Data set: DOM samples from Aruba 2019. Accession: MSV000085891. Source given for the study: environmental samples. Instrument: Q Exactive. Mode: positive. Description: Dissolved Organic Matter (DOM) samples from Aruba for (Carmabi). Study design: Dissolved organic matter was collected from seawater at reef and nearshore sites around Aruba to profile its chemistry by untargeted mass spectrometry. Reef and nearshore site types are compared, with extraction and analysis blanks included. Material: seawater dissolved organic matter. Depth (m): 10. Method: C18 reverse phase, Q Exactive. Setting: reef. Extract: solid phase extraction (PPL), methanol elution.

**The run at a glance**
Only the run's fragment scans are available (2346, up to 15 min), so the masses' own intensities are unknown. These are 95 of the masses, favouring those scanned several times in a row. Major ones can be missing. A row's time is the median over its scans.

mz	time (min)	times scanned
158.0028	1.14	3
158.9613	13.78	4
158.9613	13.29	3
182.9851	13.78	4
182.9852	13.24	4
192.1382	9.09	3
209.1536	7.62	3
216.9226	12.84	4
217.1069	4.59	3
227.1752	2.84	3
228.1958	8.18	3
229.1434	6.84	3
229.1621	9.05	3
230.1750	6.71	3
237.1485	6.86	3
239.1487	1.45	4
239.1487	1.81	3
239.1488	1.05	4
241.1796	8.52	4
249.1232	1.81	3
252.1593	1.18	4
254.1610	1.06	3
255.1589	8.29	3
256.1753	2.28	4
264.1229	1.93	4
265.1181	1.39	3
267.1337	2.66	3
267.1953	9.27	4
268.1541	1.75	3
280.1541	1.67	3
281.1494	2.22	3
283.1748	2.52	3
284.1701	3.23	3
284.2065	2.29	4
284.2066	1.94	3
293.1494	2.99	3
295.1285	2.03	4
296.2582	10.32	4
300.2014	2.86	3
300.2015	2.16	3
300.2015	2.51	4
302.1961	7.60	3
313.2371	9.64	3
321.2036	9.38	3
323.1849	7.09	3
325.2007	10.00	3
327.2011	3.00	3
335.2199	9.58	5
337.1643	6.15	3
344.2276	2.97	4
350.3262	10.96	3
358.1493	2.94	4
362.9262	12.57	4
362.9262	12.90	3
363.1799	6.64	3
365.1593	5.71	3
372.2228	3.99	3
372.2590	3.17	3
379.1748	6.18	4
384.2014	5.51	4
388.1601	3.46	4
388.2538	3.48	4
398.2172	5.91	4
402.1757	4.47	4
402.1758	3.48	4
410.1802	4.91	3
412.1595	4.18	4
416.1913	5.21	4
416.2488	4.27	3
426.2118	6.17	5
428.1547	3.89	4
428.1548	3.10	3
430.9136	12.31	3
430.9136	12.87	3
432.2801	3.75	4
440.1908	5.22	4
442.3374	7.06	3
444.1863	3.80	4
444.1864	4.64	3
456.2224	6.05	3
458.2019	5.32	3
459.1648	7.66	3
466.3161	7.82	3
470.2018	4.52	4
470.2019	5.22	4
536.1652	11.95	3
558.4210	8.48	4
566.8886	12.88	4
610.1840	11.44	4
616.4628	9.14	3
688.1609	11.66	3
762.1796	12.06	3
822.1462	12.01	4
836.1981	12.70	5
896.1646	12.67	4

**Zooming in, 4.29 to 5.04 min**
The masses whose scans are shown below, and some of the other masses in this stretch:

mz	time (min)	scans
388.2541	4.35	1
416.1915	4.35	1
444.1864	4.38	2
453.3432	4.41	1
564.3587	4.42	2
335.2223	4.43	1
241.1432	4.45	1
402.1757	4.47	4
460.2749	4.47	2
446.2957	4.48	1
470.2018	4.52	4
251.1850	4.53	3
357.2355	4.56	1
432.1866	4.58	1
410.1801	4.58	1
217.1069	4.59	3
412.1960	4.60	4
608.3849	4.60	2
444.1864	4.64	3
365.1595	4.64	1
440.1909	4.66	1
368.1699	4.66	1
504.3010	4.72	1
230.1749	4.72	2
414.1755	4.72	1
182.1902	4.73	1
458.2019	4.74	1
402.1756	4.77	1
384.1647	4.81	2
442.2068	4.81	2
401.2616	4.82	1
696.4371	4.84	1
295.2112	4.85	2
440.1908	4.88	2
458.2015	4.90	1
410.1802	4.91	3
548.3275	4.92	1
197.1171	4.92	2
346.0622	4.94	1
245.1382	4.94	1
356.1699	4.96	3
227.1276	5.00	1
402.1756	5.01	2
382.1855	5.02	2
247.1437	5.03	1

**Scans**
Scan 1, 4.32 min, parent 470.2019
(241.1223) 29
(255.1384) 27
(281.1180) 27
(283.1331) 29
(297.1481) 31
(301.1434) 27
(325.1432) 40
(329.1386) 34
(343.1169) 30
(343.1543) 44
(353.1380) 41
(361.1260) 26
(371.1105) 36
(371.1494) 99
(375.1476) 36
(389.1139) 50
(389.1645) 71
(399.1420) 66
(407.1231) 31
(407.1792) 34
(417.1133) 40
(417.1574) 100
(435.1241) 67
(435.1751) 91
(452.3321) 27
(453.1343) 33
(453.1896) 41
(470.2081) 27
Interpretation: The ion is C22H32NO10+.

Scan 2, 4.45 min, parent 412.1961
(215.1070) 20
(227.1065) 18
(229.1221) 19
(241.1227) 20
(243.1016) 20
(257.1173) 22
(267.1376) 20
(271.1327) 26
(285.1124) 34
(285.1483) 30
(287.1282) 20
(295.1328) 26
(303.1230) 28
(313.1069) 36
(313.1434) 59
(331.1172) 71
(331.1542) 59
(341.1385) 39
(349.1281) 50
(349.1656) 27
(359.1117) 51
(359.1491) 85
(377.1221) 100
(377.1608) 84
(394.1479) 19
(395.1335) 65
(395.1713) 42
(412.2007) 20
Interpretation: Likely formula C20H26O8 ([M+NH4]+, ion C20H30NO8+). (p = 0.94).
Annotated peaks: 412.2007 = C20H30NO8+ precursor; 395.1713 = C20H27O8+; 377.1608 = C20H25O7+; 359.1491 = C20H23O6+; 349.1656 = C19H25O6+; 349.1281 = C18H21O7+; 341.1385 = C20H21O5+; 331.1542 = C19H23O5+; 331.1172 = C18H19O6+; 313.1434 = C19H21O4+; 313.1069 = C18H17O5+; 303.1230 = C17H19O5+; 295.1328 = C19H19O3+; 287.1282 = C17H19O4+; 285.1483 = C18H21O3+; 285.1124 = C17H17O4+; 271.1327 = C17H19O3+; 267.1376 = C18H19O2+; 229.1221 = C15H17O2+; 215.1070 = C14H15O2+

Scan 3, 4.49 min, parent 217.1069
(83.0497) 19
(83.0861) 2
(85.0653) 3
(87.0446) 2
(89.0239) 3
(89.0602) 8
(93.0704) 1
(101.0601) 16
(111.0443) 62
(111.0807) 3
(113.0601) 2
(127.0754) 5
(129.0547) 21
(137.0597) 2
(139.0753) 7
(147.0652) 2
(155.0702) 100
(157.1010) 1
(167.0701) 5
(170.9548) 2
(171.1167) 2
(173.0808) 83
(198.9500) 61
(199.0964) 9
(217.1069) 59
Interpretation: Tentative composition C10H17O5+. (p = 0.59).
Annotated peaks: 217.1069 = C10H17O5+ precursor; 199.0964 = C10H15O4+; 173.0808 = C8H13O4+; 167.0701 = C9H11O3+; 155.0702 = C8H11O3+; 139.0753 = C8H11O2+; 129.0547 = C6H9O3+; 127.0754 = C7H11O2+; 111.0443 = C6H7O2+; 101.0601 = C5H9O2+; 89.0602 = C4H9O2+; 83.0497 = C5H7O+

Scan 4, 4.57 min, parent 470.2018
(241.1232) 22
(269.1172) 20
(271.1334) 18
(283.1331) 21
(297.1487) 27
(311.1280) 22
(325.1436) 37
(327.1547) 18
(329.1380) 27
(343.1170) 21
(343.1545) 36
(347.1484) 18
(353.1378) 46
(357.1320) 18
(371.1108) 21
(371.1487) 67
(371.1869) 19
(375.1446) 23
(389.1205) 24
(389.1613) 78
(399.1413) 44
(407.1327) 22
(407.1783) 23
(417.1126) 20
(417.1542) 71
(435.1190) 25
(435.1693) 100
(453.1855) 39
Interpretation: The ion is C22H32NO10+. (p = 0.99).
Annotated peaks: 417.1542 = C22H25O8+; 407.1783 = C17H29NO10+•; 389.1613 = C21H25O7+; 375.1446 = C20H23O7+; 371.1487 = C21H23O6+; 343.1545 = C20H23O5+; 329.1380 = C19H21O5+; 325.1436 = C20H21O4+; 311.1280 = C19H19O4+; 297.1487 = C19H21O3+; 271.1334 = C17H19O3+; 241.1232 = C16H17O2+

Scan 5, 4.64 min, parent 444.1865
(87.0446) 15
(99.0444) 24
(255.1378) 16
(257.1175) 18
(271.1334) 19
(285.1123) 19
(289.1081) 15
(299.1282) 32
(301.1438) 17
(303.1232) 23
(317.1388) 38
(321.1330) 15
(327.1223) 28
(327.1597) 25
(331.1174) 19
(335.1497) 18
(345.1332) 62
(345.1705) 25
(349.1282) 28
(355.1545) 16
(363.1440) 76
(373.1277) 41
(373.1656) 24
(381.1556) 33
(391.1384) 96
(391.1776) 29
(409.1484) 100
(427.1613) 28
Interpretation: Likely formula C20H26O10 ([M+NH4]+, ion C20H30NO10+). (p = 0.97).
Annotated peaks: 427.1613 = C20H27O10+; 391.1384 = C20H23O8+; 381.1556 = C19H25O8+; 373.1277 = C20H21O7+; 363.1440 = C19H23O7+; 349.1282 = C18H21O7+; 345.1332 = C19H21O6+; 335.1497 = C18H23O6+; 331.1174 = C18H19O6+; 327.1223 = C19H19O5+; 321.1330 = C17H21O6+; 317.1388 = C18H21O5+; 303.1232 = C17H19O5+; 301.1438 = C18H21O4+; 299.1282 = C18H19O4+; 285.1123 = C17H17O4+; 271.1334 = C17H19O3+; 255.1378 = C17H19O2+; 99.0444 = C5H7O2+; 87.0446 = C4H7O2+

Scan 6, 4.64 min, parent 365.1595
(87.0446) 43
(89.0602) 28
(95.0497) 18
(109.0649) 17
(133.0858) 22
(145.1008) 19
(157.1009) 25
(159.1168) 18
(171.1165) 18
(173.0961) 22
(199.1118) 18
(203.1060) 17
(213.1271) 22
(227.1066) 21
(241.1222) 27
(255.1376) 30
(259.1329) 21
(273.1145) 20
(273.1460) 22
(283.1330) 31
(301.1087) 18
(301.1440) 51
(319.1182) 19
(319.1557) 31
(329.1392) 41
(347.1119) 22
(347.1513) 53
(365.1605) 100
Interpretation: Likely formula C19H24O7 ([M+H]+, ion C19H25O7+). (p = 0.95).
Annotated peaks: 365.1605 = C19H25O7+ precursor; 329.1392 = C19H21O5+; 319.1182 = C17H19O6+; 301.1440 = C18H21O4+; 283.1330 = C18H19O3+; 259.1329 = C16H19O3+; 255.1376 = C17H19O2+; 241.1222 = C16H17O2+; 227.1066 = C15H15O2+; 213.1271 = C15H17O+; 203.1060 = C13H15O2+; 199.1118 = C14H15O+; 173.0961 = C12H13O+; 171.1165 = C13H15+; 159.1168 = C12H15+; 157.1009 = C12H13+; 145.1008 = C11H13+; 133.0858 = C6H13O3+; 109.0649 = C7H9O+; 95.0497 = C6H7O+; 89.0602 = C4H9O2+; 87.0446 = C4H7O2+

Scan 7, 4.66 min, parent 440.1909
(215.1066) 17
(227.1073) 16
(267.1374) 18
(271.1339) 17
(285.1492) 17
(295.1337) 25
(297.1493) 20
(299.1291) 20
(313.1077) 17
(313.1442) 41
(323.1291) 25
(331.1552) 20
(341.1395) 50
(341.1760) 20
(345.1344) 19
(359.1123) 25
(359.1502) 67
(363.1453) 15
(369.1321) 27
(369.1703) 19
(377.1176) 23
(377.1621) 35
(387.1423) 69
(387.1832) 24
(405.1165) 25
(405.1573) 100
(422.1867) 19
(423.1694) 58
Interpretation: Likely formula C21H26O9 ([M+NH4]+, ion C21H30NO9+). (p = 0.94).
Annotated peaks: 363.1453 = C19H23O7+; 359.1502 = C20H23O6+; 359.1123 = C19H19O7+; 345.1344 = C19H21O6+; 341.1395 = C20H21O5+; 331.1552 = C19H23O5+; 323.1291 = C20H19O4+; 313.1442 = C19H21O4+; 313.1077 = C18H17O5+; 299.1291 = C18H19O4+; 297.1493 = C19H21O3+; 295.1337 = C19H19O3+; 285.1492 = C18H21O3+; 271.1339 = C17H19O3+; 227.1073 = C15H15O2+; 215.1066 = C14H15O2+

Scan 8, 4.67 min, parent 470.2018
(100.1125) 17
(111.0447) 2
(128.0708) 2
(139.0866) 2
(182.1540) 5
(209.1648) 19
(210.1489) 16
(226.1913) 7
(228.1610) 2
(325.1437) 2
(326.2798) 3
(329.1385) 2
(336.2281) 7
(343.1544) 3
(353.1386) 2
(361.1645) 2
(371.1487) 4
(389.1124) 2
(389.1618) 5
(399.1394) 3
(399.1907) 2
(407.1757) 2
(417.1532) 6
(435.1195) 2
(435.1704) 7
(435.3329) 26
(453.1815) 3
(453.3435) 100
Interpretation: The ion is C22H32NO10+. This scan alone may not settle the call. Much of the strong signal is not assigned to this ion.

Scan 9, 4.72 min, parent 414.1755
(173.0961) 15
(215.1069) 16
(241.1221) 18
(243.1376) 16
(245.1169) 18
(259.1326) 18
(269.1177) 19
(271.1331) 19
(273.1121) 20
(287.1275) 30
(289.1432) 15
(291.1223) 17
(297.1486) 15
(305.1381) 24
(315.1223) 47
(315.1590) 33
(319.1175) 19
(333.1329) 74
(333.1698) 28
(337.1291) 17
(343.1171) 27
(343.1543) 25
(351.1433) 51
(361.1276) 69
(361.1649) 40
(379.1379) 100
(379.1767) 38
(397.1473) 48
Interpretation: Likely formula C19H24O9 ([M+NH4]+, ion C19H28NO9+). (p = 0.96).
Annotated peaks: 351.1433 = C18H23O7+; 337.1291 = C17H21O7+; 333.1329 = C18H21O6+; 319.1175 = C17H19O6+; 315.1223 = C18H19O5+; 305.1381 = C17H21O5+; 291.1223 = C16H19O5+; 289.1432 = C17H21O4+; 287.1275 = C17H19O4+; 273.1121 = C16H17O4+; 271.1331 = C17H19O3+; 269.1177 = C17H17O3+; 259.1326 = C16H19O3+; 245.1169 = C15H17O3+; 243.1376 = C16H19O2+; 241.1221 = C16H17O2+; 215.1069 = C14H15O2+; 173.0961 = C12H13O+

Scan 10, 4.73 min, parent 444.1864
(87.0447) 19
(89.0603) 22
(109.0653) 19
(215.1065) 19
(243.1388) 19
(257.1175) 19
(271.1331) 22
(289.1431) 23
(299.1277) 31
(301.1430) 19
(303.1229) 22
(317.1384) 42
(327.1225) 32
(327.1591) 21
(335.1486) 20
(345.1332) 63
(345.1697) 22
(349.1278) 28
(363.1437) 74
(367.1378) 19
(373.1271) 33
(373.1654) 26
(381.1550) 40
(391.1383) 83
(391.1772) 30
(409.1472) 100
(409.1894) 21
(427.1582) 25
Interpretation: Likely formula C20H26O10 ([M+NH4]+, ion C20H30NO10+). (p = 0.97).
Annotated peaks: 391.1383 = C20H23O8+; 381.1550 = C19H25O8+; 363.1437 = C19H23O7+; 349.1278 = C18H21O7+; 345.1332 = C19H21O6+; 335.1486 = C18H23O6+; 327.1225 = C19H19O5+; 317.1384 = C18H21O5+; 303.1229 = C17H19O5+; 301.1430 = C18H21O4+; 299.1277 = C18H19O4+; 289.1431 = C17H21O4+; 271.1331 = C17H19O3+; 243.1388 = C16H19O2+; 215.1065 = C14H15O2+; 109.0653 = C7H9O+; 89.0603 = C4H9O2+; 87.0447 = C4H7O2+

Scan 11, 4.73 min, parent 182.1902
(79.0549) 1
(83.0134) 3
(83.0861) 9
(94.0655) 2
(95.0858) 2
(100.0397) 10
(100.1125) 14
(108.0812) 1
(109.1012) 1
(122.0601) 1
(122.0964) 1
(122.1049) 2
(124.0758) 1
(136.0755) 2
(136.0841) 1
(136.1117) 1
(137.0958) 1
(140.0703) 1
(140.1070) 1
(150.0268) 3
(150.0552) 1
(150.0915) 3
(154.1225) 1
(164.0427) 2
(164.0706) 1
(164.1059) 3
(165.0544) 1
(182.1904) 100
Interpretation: The ion is C12H24N+.

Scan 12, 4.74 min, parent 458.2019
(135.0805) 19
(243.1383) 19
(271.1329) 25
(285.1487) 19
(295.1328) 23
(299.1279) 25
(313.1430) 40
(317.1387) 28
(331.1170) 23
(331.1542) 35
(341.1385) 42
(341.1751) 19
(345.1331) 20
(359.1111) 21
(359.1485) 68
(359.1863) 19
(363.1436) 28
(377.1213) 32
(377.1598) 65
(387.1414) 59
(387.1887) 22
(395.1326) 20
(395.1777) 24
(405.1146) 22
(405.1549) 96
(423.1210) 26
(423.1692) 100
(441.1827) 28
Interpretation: The ion is C21H32NO10+. (p = 1.00).
Annotated peaks: 405.1549 = C21H25O8+; 387.1887 = C18H29NO8+•; 377.1598 = C20H25O7+; 363.1436 = C19H23O7+; 359.1485 = C20H23O6+; 345.1331 = C19H21O6+; 341.1385 = C20H21O5+; 331.1542 = C19H23O5+; 317.1387 = C18H21O5+; 313.1430 = C19H21O4+; 299.1279 = C18H19O4+; 295.1328 = C19H19O3+; 285.1487 = C18H21O3+; 243.1383 = C16H19O2+; 135.0805 = C9H11O+

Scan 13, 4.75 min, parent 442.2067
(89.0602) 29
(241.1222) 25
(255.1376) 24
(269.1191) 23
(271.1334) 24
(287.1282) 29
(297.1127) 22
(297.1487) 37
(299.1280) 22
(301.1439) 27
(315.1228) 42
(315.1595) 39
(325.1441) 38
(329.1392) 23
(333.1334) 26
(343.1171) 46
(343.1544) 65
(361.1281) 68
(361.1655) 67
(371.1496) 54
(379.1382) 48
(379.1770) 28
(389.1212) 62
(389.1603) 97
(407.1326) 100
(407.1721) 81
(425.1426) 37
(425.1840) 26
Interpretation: Likely formula C21H28O9 ([M+NH4]+, ion C21H32NO9+). (p = 0.90).
Annotated peaks: 389.1603 = C21H25O7+; 379.1382 = C19H23O8+; 371.1496 = C21H23O6+; 361.1655 = C20H25O6+; 361.1281 = C19H21O7+; 343.1544 = C20H23O5+; 343.1171 = C19H19O6+; 333.1334 = C18H21O6+; 329.1392 = C19H21O5+; 325.1441 = C20H21O4+; 315.1595 = C19H23O4+; 315.1228 = C18H19O5+; 301.1439 = C18H21O4+; 299.1280 = C18H19O4+; 297.1487 = C19H21O3+; 297.1127 = C18H17O4+; 241.1222 = C16H17O2+; 89.0602 = C4H9O2+

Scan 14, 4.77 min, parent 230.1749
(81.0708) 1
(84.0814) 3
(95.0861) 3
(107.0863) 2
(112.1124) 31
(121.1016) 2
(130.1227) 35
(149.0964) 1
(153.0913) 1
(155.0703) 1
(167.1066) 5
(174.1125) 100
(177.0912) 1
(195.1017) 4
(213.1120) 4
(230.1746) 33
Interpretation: Likely Icaridin, CCC(C)OC(=O)N1CCCCC1CCO (C12H23NO3, [M+H]+). (p = 0.81). Likely class: Piperidines.
Annotated peaks: 230.1746 = C12H24NO3+ precursor; 174.1125 = C8H16NO3+; 167.1066 = C10H15O2+; 130.1227 = C7H16NO+; 112.1124 = C7H14N+
Possible structures for C12H23NO3 [M+H]+ (probability): Icaridin, CCC(C)OC(=O)N1CCCCC1CCO 0.81; something else 0.19

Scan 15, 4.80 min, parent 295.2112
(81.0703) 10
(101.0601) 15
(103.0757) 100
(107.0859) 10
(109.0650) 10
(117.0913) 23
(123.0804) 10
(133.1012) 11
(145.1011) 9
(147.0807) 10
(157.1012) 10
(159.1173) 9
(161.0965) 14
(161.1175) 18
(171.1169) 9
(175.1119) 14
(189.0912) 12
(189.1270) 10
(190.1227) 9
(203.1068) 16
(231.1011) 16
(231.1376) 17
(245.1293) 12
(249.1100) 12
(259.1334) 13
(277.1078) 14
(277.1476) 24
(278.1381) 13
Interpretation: Tentative composition C14H31O6+. (p = 0.61).
Annotated peaks: 161.1175 = C8H17O3+; 161.0965 = C11H13O+; 159.1173 = C12H15+; 157.1012 = C12H13+; 147.0807 = C10H11O+; 145.1011 = C11H13+; 133.1012 = C10H13+; 123.0804 = C8H11O+; 117.0913 = C6H13O2+; 109.0650 = C7H9O+; 107.0859 = C8H11+; 103.0757 = C5H11O2+; 101.0601 = C5H9O2+; 81.0703 = C6H9+
Possible structures for C14H30O6 [M+H]+ (probability): CC(O)COC(C)COC(C)COC(C)COCCO (in silico) 0.10; 1,4-bis[2-(2-methoxyethoxy)ethoxy]butane, COCCOCCOCCCCOCCOCCOC 0.05; 3,6,9,12,15,18-Hexaoxaicosane, CCOCCOCCOCCOCCOCCOCC 0.03; something else 0.82

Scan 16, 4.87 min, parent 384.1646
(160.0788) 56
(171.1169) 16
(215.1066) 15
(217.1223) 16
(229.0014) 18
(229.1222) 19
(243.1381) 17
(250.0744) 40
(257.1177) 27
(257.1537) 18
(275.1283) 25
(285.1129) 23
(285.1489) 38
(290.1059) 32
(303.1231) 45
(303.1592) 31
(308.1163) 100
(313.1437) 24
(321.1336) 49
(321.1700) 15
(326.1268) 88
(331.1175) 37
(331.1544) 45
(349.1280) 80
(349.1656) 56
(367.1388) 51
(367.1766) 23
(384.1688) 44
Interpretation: Likely formula C18H22O8 ([M+NH4]+, ion C18H26NO8+).

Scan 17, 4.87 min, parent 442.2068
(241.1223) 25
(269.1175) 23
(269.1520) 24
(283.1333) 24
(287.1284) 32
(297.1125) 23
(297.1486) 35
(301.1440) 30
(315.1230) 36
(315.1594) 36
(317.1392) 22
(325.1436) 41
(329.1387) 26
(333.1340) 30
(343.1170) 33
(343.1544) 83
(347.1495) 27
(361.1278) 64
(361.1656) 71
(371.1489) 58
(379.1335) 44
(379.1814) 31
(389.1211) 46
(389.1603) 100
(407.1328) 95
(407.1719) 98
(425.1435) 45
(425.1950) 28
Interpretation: Likely formula C21H28O9 ([M+NH4]+, ion C21H32NO9+). (p = 0.90).
Annotated peaks: 407.1719 = C21H27O8+; 389.1603 = C21H25O7+; 371.1489 = C21H23O6+; 361.1656 = C20H25O6+; 361.1278 = C19H21O7+; 347.1495 = C19H23O6+; 343.1544 = C20H23O5+; 333.1340 = C18H21O6+; 329.1387 = C19H21O5+; 325.1436 = C20H21O4+; 317.1392 = C18H21O5+; 315.1594 = C19H23O4+; 315.1230 = C18H19O5+; 301.1440 = C18H21O4+; 297.1486 = C19H21O3+; 297.1125 = C18H17O4+; 283.1333 = C18H19O3+; 241.1223 = C16H17O2+

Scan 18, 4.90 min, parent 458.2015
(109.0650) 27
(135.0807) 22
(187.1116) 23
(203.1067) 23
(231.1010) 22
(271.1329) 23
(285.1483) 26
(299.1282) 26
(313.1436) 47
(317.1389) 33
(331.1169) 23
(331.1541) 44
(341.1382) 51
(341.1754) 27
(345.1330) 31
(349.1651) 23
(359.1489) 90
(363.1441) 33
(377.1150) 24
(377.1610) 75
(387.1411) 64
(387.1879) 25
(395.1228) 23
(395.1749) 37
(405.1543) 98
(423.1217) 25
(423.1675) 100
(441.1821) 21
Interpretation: Likely formula C21H28O10 ([M+NH4]+, ion C21H32NO10+). (p = 0.95).
Annotated peaks: 405.1543 = C21H25O8+; 377.1610 = C20H25O7+; 363.1441 = C19H23O7+; 359.1489 = C20H23O6+; 349.1651 = C19H25O6+; 345.1330 = C19H21O6+; 341.1382 = C20H21O5+; 331.1541 = C19H23O5+; 317.1389 = C18H21O5+; 313.1436 = C19H21O4+; 299.1282 = C18H19O4+; 285.1483 = C18H21O3+; 231.1010 = C14H15O3+; 203.1067 = C13H15O2+; 187.1116 = C13H15O+; 135.0807 = C9H11O+; 109.0650 = C7H9O+

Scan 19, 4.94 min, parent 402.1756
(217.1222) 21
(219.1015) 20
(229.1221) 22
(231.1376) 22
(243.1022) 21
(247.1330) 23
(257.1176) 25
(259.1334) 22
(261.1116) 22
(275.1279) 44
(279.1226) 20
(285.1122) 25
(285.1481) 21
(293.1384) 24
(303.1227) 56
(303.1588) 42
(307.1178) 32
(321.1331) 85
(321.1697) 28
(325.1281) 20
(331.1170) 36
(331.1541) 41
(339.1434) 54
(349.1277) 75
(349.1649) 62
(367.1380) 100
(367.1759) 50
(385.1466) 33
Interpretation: Likely formula C18H24O9 ([M+NH4]+, ion C18H28NO9+). (p = 0.96).
Annotated peaks: 349.1277 = C18H21O7+; 339.1434 = C17H23O7+; 325.1281 = C16H21O7+; 321.1331 = C17H21O6+; 307.1178 = C16H19O6+; 303.1227 = C17H19O5+; 293.1384 = C16H21O5+; 285.1122 = C17H17O4+; 279.1226 = C15H19O5+; 275.1279 = C16H19O4+; 261.1116 = C15H17O4+; 259.1334 = C16H19O3+; 257.1176 = C16H17O3+; 247.1330 = C15H19O3+; 243.1022 = C15H15O3+; 231.1376 = C15H19O2+; 229.1221 = C15H17O2+; 219.1015 = C13H15O3+; 217.1222 = C14H17O2+

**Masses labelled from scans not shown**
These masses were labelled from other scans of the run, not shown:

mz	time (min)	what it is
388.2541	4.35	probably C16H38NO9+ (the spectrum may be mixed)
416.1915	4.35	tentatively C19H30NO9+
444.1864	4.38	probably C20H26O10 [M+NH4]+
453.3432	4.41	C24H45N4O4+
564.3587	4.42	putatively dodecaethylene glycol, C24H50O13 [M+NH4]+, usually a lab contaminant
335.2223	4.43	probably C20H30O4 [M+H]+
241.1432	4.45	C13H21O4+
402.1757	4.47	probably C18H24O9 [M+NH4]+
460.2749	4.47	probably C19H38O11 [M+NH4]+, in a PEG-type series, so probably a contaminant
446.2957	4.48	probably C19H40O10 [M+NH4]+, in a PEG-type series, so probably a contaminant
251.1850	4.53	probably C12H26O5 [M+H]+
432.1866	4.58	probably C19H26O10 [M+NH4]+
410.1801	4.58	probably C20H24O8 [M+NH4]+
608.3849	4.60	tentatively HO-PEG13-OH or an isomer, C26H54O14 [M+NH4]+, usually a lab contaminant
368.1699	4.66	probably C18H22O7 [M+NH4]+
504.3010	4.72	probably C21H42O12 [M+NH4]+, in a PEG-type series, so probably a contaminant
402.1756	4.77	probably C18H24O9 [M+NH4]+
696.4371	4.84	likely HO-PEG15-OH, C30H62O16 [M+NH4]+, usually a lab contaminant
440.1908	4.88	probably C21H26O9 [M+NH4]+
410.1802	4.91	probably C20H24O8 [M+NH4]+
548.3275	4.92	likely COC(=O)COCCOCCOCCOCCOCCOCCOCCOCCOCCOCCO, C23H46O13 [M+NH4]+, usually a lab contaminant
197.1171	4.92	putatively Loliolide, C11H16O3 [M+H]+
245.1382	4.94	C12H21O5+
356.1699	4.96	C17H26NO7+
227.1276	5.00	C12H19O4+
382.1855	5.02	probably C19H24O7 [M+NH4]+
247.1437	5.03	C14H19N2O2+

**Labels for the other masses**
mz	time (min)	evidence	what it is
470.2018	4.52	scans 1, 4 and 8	probably C22H32NO10+
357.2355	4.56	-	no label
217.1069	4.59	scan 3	tentatively C10H17O5+
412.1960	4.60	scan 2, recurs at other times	probably C20H26O8 [M+NH4]+ (perhaps background, or a peak's tail)
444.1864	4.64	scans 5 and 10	probably C20H26O10 [M+NH4]+
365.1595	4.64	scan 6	probably C19H24O7 [M+H]+
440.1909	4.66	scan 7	probably C21H26O9 [M+NH4]+
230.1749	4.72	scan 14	likely Icaridin, C12H23NO3 [M+H]+
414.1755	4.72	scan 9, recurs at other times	probably C19H24O9 [M+NH4]+ (perhaps background, or a peak's tail)
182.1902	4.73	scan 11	probably C12H24N+
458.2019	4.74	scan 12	C21H32NO10+
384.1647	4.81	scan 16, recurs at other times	probably C18H22O8 [M+NH4]+ (perhaps background, or a peak's tail)
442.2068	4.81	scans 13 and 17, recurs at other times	probably C21H28O9 [M+NH4]+ (perhaps background, or a peak's tail)
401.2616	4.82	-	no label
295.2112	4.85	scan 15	tentatively C14H31O6+
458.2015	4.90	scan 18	probably C21H28O10 [M+NH4]+
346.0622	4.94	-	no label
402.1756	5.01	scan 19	probably C18H24O9 [M+NH4]+